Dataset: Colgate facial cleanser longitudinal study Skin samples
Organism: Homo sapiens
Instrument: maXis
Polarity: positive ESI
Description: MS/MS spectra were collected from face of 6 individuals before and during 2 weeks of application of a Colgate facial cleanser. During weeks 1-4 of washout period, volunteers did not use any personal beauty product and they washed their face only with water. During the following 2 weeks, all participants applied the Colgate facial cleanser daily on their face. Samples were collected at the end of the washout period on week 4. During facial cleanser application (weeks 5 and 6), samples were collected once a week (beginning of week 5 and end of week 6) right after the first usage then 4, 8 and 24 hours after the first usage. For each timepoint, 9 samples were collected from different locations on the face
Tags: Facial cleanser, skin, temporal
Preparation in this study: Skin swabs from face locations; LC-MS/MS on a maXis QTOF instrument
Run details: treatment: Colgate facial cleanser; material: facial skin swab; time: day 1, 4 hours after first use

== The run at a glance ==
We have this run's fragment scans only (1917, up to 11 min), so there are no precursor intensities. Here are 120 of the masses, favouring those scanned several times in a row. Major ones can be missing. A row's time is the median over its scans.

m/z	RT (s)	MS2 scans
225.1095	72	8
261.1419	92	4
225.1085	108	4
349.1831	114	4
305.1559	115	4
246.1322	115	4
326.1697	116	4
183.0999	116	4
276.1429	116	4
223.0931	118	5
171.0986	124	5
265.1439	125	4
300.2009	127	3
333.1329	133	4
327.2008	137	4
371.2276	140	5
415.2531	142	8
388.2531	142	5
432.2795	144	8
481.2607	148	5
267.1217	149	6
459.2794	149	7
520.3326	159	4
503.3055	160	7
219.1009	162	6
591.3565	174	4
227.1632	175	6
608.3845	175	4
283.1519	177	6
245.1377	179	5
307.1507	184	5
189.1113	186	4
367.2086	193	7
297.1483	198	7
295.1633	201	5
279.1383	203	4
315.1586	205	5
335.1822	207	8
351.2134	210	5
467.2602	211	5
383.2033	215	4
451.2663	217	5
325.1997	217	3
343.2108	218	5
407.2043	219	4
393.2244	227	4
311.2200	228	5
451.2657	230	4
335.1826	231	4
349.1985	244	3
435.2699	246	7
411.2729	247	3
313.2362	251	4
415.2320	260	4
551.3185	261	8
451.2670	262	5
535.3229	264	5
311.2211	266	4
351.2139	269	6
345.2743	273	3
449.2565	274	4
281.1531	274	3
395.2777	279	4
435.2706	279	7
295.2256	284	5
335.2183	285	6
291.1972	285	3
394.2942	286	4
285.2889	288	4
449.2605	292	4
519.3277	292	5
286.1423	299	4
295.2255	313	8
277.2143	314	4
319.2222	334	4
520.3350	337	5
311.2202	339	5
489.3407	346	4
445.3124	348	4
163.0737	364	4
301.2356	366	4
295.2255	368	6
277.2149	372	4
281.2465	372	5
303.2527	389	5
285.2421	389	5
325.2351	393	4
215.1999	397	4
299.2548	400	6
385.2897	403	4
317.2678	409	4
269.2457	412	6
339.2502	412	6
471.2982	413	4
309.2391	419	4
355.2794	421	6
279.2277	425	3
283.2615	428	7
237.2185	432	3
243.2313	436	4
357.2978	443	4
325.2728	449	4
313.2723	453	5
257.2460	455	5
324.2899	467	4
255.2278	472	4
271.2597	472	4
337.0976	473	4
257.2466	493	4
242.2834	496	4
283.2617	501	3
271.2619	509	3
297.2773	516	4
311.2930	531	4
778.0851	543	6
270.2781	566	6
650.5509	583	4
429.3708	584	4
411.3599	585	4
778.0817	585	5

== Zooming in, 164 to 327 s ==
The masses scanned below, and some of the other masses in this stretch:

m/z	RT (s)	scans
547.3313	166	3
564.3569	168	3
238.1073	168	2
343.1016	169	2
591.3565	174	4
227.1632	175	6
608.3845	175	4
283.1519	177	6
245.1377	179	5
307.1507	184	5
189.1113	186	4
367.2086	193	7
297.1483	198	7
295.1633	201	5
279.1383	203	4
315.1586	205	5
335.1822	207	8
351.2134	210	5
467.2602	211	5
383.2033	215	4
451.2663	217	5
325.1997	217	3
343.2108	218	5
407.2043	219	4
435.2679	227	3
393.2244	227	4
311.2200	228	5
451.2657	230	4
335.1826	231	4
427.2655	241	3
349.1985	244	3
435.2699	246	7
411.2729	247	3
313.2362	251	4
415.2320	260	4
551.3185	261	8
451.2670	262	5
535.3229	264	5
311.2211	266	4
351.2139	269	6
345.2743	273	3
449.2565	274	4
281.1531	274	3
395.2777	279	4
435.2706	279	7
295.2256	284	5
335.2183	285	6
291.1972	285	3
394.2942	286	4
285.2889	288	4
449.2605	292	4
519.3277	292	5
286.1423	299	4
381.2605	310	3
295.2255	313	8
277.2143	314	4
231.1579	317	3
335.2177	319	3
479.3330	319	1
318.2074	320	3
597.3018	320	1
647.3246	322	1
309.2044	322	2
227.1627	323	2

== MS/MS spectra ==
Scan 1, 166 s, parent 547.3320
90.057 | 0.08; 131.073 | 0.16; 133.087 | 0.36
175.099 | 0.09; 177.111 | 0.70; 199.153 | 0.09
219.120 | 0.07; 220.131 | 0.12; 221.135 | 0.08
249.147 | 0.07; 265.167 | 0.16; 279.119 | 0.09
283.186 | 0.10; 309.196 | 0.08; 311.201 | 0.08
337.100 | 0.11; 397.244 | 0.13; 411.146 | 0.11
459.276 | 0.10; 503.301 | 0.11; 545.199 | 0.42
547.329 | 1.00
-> Likely dodecaethylene glycol, OCCOCCOCCOCCOCCOCCOCCOCCOCCOCCOCCOCCO (C24H50O13, [M+H]+).

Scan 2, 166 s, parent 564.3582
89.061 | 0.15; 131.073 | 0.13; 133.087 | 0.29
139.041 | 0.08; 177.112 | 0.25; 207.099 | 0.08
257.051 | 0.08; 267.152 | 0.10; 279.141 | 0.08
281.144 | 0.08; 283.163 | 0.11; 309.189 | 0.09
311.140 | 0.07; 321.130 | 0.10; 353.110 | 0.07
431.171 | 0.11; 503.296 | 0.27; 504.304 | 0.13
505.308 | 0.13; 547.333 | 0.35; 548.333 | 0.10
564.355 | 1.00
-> Comes out with scan 1, and together they fit one molecule, C24H50O13, as [M+H]+ there and [M+NH4]+ here. So this ion is probably C24H54NO13+.

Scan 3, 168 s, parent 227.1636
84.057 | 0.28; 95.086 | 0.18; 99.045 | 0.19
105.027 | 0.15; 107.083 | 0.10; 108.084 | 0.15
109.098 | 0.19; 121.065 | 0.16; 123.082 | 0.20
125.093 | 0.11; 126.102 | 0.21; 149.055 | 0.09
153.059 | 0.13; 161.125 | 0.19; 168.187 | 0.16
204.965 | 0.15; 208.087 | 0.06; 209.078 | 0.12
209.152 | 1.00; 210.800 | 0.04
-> C13H23O3+; most likely C13H22O3 as [M+H]+. No structure assigned. (p = 0.72).
Peaks: 209.152 C13H21O2+ loss of H2O | 121.065 C8H9O+ | 99.045 C5H7O2+ loss of C8H16O | 95.086 C7H11+ loss of C6H12O3
Structure candidates for C13H22O3 [M+H]+, most likely first: CC1=C(C)C(=O)CC(C(C)C(O)C(C)C)O1: 0.07 | 3-(1-Hydroxyoctyl)-5-methyl-2(5H)-furanone, CCCCCCCC(O)C1=CC(C)OC1=O: 0.05 | CC12CCC(O)C(C)(C)C13CCC(C2)OO3: 0.03 | something else: 0.85

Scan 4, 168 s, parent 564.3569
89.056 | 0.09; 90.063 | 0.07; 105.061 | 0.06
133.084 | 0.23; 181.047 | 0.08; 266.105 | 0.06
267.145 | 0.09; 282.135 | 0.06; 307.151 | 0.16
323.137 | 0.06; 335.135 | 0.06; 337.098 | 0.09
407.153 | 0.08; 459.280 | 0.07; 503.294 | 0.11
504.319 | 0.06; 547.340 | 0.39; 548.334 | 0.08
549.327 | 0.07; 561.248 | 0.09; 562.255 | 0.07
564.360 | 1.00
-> Elutes with scan 1, and the two masses fit one molecule, C24H50O13, as [M+H]+ there and [M+NH4]+ here. So this ion is probably C24H54NO13+.

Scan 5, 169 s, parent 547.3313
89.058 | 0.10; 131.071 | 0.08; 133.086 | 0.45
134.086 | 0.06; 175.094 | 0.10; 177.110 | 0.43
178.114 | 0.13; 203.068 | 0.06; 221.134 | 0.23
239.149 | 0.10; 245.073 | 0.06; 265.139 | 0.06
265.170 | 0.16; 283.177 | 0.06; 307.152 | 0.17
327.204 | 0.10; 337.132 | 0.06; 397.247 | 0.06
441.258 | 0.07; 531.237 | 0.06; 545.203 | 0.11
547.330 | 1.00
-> Composition C24H51O13+; not identified further. A better scan would help confirm this.

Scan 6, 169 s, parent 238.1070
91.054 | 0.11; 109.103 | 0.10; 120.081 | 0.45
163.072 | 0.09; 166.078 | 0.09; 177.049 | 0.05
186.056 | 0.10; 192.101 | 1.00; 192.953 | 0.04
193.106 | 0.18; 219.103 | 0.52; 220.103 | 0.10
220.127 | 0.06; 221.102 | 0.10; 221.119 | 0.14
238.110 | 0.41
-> [M+H]+ of C12H15NO4; a weak lead is N-lactoyl-phenylalanine, CC(O)C(=O)NC(Cc1ccccc1)C(=O)O or something close to it. (p = 0.58). Class: Carboxylic acids and derivatives.
Peaks: 238.110 C12H16NO4+ (precursor) | 192.101 C11H14NO2+ loss of CH2O2 | 120.081 C8H10N+ loss of C4H6O4 | 91.054 C7H7+ loss of C5H9NO4
Structure candidates for C12H15NO4 [M+H]+, most likely first: N-lactoyl-phenylalanine, CC(O)C(=O)NC(Cc1ccccc1)C(=O)O: 0.23 | 3-hydroxypropionyl phenylalanine, O=C(CCO)NC(Cc1ccccc1)C(=O)O: 0.05 | something else: 0.72

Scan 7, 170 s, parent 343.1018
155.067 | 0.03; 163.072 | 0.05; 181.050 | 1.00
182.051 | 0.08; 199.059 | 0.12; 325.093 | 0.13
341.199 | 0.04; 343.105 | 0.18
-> C15H19O9+; most likely C15H18O9 as [M+H]+. No structure assigned. A better scan would help confirm this. (p = 0.76).
Peaks: 343.105 C15H19O9+ (precursor) | 325.093 C15H17O8+ loss of H2O | 199.059 C9H11O5+ loss of C6H8O4 | 181.050 C9H9O4+ loss of C6H10O5

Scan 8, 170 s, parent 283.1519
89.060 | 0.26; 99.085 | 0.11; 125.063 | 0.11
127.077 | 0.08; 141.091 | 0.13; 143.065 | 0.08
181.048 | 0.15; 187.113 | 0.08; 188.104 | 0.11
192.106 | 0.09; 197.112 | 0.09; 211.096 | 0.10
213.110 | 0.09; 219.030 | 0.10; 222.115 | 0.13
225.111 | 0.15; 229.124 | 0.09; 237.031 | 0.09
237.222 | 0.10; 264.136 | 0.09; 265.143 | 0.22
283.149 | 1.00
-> Precursor loses H2O to 265.143. Candidate ion formulas, none certain: C15H23O5+ 0.71. Top candidate: [M+H]+ of C15H22O5. If C15H23O5+: fragment formulas: 265.143 C15H21O4+, 225.111 C12H17O4+, 213.110 C11H17O4+, 211.096 C11H15O4+, 181.048 C9H9O4+, 141.091 C8H13O2+, 89.060 C4H9O2+.

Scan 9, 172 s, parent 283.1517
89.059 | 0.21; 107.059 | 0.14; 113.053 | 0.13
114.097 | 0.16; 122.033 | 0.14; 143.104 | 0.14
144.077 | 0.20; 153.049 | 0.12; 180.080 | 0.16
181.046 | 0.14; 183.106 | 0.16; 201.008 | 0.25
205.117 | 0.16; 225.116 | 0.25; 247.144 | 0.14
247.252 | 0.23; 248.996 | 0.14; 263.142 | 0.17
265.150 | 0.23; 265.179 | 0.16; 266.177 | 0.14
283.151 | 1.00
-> Ion formula probably C15H23O5+. A better scan would help confirm this. Some main peaks are unassigned, so the spectrum may be mixed.

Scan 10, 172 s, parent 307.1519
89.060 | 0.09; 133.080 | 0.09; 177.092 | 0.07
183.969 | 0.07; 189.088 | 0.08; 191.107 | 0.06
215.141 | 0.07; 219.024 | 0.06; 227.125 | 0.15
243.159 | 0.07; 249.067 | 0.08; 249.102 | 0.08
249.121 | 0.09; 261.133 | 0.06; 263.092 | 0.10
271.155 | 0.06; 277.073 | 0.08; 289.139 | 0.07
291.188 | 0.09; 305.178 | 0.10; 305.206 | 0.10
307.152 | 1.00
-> Ion formula probably C17H23O5+. A better scan would help confirm this.

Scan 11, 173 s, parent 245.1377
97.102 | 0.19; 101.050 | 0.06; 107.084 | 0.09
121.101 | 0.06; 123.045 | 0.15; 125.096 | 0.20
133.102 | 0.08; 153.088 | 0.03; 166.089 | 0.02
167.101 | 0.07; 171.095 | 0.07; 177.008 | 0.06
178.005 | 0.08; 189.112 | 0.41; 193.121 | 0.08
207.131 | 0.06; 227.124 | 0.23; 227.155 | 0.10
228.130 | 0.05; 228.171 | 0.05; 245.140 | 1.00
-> C12H21O5+; most likely C12H20O5 as [M+H]+. No structure assigned. A better scan would help confirm this. (p = 0.79).
Peaks: 245.140 C12H21O5+ (precursor) | 189.112 C9H17O4+ loss of C3H4O | 133.102 C10H13+ | 125.096 C8H13O+ loss of C4H8O4 | 123.045 C7H7O2+ | 121.101 C9H13+ loss of C3H8O5 | 97.102 C7H13+ loss of C5H8O5
Structure candidates for C12H20O5 [M+H]+, most likely first: 6-Oxododecanedioic acid, O=C(O)CCCCCC(=O)CCCCC(=O)O: 0.10 | something else: 0.90

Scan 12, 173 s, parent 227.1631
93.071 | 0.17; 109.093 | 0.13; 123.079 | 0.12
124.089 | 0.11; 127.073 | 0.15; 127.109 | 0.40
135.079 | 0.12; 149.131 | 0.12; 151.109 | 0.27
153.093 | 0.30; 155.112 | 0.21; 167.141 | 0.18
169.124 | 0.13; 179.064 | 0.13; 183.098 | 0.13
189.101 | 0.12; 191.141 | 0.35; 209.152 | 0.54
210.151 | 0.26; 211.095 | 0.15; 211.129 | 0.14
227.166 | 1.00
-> Precursor loses H2O to 209.152, C2H4O2 to 167.141.

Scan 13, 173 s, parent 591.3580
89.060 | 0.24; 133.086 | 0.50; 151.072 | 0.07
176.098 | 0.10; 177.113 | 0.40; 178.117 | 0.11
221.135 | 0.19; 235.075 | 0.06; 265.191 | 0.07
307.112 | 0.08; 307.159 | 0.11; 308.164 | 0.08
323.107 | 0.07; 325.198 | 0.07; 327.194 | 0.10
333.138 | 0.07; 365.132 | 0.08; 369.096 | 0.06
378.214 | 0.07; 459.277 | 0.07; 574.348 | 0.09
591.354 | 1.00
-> Likely HO-PEG13-OH, OCCOCCOCCOCCOCCOCCOCCOCCOCCOCCOCCOCCOCCO (C26H54O14, [M+H]+).

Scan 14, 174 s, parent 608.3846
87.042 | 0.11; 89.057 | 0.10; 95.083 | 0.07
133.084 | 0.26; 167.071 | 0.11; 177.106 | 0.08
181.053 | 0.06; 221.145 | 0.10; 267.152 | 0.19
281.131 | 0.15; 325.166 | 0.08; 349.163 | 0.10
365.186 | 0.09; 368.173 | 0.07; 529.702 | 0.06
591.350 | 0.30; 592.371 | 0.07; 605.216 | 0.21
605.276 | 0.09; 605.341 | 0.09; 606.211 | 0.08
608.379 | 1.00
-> Appears at about the same time as scan 13, and the two masses fit one molecule, C26H54O14, as [M+H]+ there and [M+NH4]+ here. So this ion is probably C26H58NO14+.

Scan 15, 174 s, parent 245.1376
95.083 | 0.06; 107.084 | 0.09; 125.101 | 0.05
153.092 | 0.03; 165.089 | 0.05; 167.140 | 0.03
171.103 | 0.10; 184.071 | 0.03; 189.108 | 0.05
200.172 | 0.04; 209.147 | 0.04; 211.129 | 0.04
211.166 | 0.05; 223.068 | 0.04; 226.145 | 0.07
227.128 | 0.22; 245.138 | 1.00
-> Ion formula probably C12H21O5+. A better scan would help confirm this.

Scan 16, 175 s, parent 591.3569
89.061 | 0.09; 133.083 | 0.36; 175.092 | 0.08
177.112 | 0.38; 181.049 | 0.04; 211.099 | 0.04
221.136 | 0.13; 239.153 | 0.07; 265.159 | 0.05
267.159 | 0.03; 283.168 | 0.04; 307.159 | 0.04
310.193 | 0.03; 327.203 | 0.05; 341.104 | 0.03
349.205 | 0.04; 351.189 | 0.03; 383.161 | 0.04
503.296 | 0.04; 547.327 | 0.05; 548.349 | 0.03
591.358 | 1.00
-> Likely HO-PEG13-OH, OCCOCCOCCOCCOCCOCCOCCOCCOCCOCCOCCOCCOCCO (C26H54O14, [M+H]+). (p = 0.83). Class: Organooxygen compounds.
Peaks: 591.358 C26H55O14+ (precursor) | 327.203 C14H31O8+ (piece *OCCOCCOCCOCCOCCOCCOCCO) | 283.168 C19H23O2+ | 267.159 C15H23O4+ | 265.159 C19H21O+ | 221.136 C10H21O5+ (piece *CCOCCOCCOCCOCCO) | 181.049 C9H9O4+ | 177.112 C8H17O4+ (piece *CCOCCOCCOCCO) | 89.061 C4H9O2+ (piece *CCOCCO)
Structure candidates for C26H54O14 [M+H]+, most likely first: HO-PEG13-OH, OCCOCCOCCOCCOCCOCCOCCOCCOCCOCCOCCOCCOCCO: 0.83 | something else: 0.17

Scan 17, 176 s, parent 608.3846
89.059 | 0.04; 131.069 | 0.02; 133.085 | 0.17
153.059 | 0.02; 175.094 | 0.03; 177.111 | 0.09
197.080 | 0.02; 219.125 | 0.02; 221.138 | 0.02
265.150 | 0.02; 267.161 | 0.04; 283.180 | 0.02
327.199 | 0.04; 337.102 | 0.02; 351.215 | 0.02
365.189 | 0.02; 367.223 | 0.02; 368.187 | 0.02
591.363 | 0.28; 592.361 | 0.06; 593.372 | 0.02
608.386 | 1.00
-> Comes out with scan 13, and together they fit one molecule, C26H54O14, as [M+H]+ there and [M+NH4]+ here. That would make the ion C26H58NO14+.
Peaks: 608.386 C26H58NO14+ (precursor) | 327.199 C14H31O8+ | 221.138 C10H21O5+ | 197.080 C10H13O4+ | 177.111 C8H17O4+ | 133.085 C6H13O3+ | 89.059 C4H9O2+

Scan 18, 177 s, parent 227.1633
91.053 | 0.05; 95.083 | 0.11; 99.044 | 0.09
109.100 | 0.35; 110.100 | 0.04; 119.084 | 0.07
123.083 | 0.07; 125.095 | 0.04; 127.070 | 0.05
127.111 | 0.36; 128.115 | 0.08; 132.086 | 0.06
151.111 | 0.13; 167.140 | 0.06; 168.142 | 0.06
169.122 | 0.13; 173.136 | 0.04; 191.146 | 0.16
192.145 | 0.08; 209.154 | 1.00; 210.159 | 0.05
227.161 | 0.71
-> Candidate ion formulas, none certain: C13H23O3+ 0.96. If C13H23O3+: fragments: 209.154 C13H21O2+, 169.122 C10H17O2+, 151.111 C10H15O+, 127.111 C8H15O+, 125.095 C8H13O+, 119.084 C9H11+, 109.100 C8H13+, 99.044 C5H7O2+, 91.053 C7H7+.

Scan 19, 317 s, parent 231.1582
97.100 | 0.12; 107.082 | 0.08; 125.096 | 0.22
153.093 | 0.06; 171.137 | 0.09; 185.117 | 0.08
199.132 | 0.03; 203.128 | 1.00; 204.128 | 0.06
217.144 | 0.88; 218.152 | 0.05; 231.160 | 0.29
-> Tentatively 9-O-ethyl 1-O-methyl nonanedioate, CCOC(=O)CCCCCCCC(=O)OC (C12H22O4, [M+H]+). (p = 0.64). Class: Fatty Acyls.
Peaks: 231.160 C12H23O4+ (precursor) | 217.144 C11H21O4+ loss of CH2 | 203.128 C10H19O4+ loss of C2H4 | 185.117 C10H17O3+ loss of C2H6O | 171.137 C10H19O2+ loss of C2H4O2 | 125.096 C8H13O+ loss of C4H10O3 | 97.100 C7H13+ loss of C5H10O4
Structure candidates for C12H22O4 [M+H]+, most likely first: 9-O-ethyl 1-O-methyl nonanedioate, CCOC(=O)CCCCCCCC(=O)OC: 0.64 | something else: 0.36

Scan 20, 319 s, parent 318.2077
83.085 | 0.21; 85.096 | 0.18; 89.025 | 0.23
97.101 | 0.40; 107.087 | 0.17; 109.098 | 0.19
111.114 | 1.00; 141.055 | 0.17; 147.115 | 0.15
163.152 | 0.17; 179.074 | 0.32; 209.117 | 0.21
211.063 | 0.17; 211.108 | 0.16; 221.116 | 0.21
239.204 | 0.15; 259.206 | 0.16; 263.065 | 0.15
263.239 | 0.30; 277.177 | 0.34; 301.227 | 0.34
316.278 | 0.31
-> Ion formula probably C16H32NO3S+. A better scan would help confirm this. Some main peaks are unassigned, so the spectrum may be mixed.

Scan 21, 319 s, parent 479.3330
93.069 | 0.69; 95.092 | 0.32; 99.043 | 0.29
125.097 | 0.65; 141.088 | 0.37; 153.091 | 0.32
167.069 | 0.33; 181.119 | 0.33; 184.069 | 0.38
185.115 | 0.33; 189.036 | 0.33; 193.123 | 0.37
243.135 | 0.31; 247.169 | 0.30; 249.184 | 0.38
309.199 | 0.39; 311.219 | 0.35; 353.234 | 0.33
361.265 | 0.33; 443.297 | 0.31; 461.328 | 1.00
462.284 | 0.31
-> Ion formula probably C28H47O6+. This spectrum alone may not be enough to confirm it.

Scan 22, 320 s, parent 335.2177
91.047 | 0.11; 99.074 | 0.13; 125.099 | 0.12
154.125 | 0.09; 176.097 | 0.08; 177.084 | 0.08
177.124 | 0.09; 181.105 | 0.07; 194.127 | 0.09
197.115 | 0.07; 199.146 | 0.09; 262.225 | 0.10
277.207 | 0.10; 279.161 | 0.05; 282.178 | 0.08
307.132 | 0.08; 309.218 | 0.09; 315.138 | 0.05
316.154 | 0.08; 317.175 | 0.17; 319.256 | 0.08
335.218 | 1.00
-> Ion formula probably C18H32NaO4+. A better scan would help confirm this.

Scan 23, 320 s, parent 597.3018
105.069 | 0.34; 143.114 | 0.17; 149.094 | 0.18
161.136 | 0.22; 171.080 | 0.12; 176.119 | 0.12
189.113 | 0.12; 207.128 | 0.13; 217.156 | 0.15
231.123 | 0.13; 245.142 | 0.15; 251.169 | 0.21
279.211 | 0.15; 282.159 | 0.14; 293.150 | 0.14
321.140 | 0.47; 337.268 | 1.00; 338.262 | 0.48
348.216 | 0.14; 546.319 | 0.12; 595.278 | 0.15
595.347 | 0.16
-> Ion formula probably C27H50O12P+. A better scan would help confirm this.

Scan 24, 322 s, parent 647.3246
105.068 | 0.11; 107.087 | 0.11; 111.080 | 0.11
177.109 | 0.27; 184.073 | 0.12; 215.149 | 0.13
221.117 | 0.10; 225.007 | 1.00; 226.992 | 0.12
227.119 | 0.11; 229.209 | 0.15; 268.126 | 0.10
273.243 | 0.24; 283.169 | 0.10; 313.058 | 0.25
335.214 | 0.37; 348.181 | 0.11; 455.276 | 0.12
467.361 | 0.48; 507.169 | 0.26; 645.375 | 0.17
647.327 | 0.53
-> No annotation.

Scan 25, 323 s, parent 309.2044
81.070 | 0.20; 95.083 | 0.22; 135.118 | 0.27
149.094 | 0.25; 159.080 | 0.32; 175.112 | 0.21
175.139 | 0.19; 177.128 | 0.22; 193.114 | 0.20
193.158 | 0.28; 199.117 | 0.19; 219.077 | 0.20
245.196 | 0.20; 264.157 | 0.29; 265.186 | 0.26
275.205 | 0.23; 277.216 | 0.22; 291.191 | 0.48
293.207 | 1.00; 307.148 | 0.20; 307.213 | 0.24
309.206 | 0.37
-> Ion formula probably C18H29O4+. Some main peaks are unassigned, so the spectrum may be mixed.

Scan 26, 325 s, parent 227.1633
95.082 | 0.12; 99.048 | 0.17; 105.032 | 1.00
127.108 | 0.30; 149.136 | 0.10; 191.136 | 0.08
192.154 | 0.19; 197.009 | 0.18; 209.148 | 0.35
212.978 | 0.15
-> Ion formula probably C13H23O3+.

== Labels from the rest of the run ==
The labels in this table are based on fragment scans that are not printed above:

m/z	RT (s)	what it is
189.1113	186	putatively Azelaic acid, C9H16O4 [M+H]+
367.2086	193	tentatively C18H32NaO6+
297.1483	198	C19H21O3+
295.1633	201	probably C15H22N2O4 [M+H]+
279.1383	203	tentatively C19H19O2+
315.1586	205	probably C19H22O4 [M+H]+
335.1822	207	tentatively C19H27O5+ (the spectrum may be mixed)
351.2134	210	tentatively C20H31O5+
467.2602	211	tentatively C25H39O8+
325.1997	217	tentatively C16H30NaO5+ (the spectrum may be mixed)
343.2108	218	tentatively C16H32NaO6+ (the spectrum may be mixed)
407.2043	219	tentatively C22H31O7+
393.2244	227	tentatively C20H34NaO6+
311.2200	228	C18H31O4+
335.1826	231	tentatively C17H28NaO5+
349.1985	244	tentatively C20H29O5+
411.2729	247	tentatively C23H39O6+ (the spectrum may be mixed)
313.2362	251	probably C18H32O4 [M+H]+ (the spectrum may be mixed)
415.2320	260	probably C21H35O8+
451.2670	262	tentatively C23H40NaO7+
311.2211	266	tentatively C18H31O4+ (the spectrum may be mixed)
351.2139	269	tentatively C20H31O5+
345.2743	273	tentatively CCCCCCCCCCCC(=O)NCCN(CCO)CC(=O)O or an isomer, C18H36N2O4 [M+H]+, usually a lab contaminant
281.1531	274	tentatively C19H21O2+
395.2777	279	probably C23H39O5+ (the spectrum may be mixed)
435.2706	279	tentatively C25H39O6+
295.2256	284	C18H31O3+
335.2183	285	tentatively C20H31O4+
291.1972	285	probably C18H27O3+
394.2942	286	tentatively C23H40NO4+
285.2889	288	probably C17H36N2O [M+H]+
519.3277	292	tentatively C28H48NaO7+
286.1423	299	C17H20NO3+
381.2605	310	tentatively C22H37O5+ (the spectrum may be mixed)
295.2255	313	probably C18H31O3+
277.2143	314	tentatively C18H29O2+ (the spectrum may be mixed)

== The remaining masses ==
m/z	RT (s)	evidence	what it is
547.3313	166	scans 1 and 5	likely dodecaethylene glycol, C24H50O13 [M+H]+, usually a lab contaminant
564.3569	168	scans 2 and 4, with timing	probably [M+NH4]+ of the molecule that gives 547.3313 (likely dodecaethylene glycol), usually a lab contaminant
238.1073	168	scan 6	tentatively N-lactoyl-phenylalanine or an isomer, C12H15NO4 [M+H]+
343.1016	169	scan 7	probably C15H18O9 [M+H]+
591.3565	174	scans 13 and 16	likely HO-PEG13-OH, C26H54O14 [M+H]+, usually a lab contaminant
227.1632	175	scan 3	probably C13H22O3 [M+H]+
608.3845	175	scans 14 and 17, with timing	probably [M+NH4]+ of the molecule that gives 591.3565 (likely HO-PEG13-OH), usually a lab contaminant
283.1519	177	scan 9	tentatively C15H23O5+ (the spectrum may be mixed)
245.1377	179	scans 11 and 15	probably C12H20O5 [M+H]+
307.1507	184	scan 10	tentatively C17H23O5+
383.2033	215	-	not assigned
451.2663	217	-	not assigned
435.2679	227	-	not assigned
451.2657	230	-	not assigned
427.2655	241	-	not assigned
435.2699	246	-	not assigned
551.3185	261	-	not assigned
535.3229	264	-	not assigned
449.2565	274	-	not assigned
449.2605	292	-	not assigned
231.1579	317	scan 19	tentatively 9-O-ethyl 1-O-methyl nonanedioate, C12H22O4 [M+H]+
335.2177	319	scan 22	tentatively C18H32NaO4+
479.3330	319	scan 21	tentatively C28H47O6+
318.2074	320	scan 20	tentatively C16H32NO3S+ (the spectrum may be mixed)
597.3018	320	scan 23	tentatively C27H50O12P+
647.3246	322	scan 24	not assigned
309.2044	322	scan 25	tentatively C18H29O4+ (the spectrum may be mixed)
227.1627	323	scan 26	tentatively C13H23O3+

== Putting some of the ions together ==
- At 166 s, 2 masses probably come from one molecule, likely dodecaethylene glycol (C24H50O13), usually a lab contaminant: 547.3313 [M+H]+ and 564.3569 [M+NH4]+.
- At 174 s, 2 masses probably come from one molecule, likely HO-PEG13-OH (C26H54O14), usually a lab contaminant: 591.3565 [M+H]+ and 608.3845 [M+NH4]+.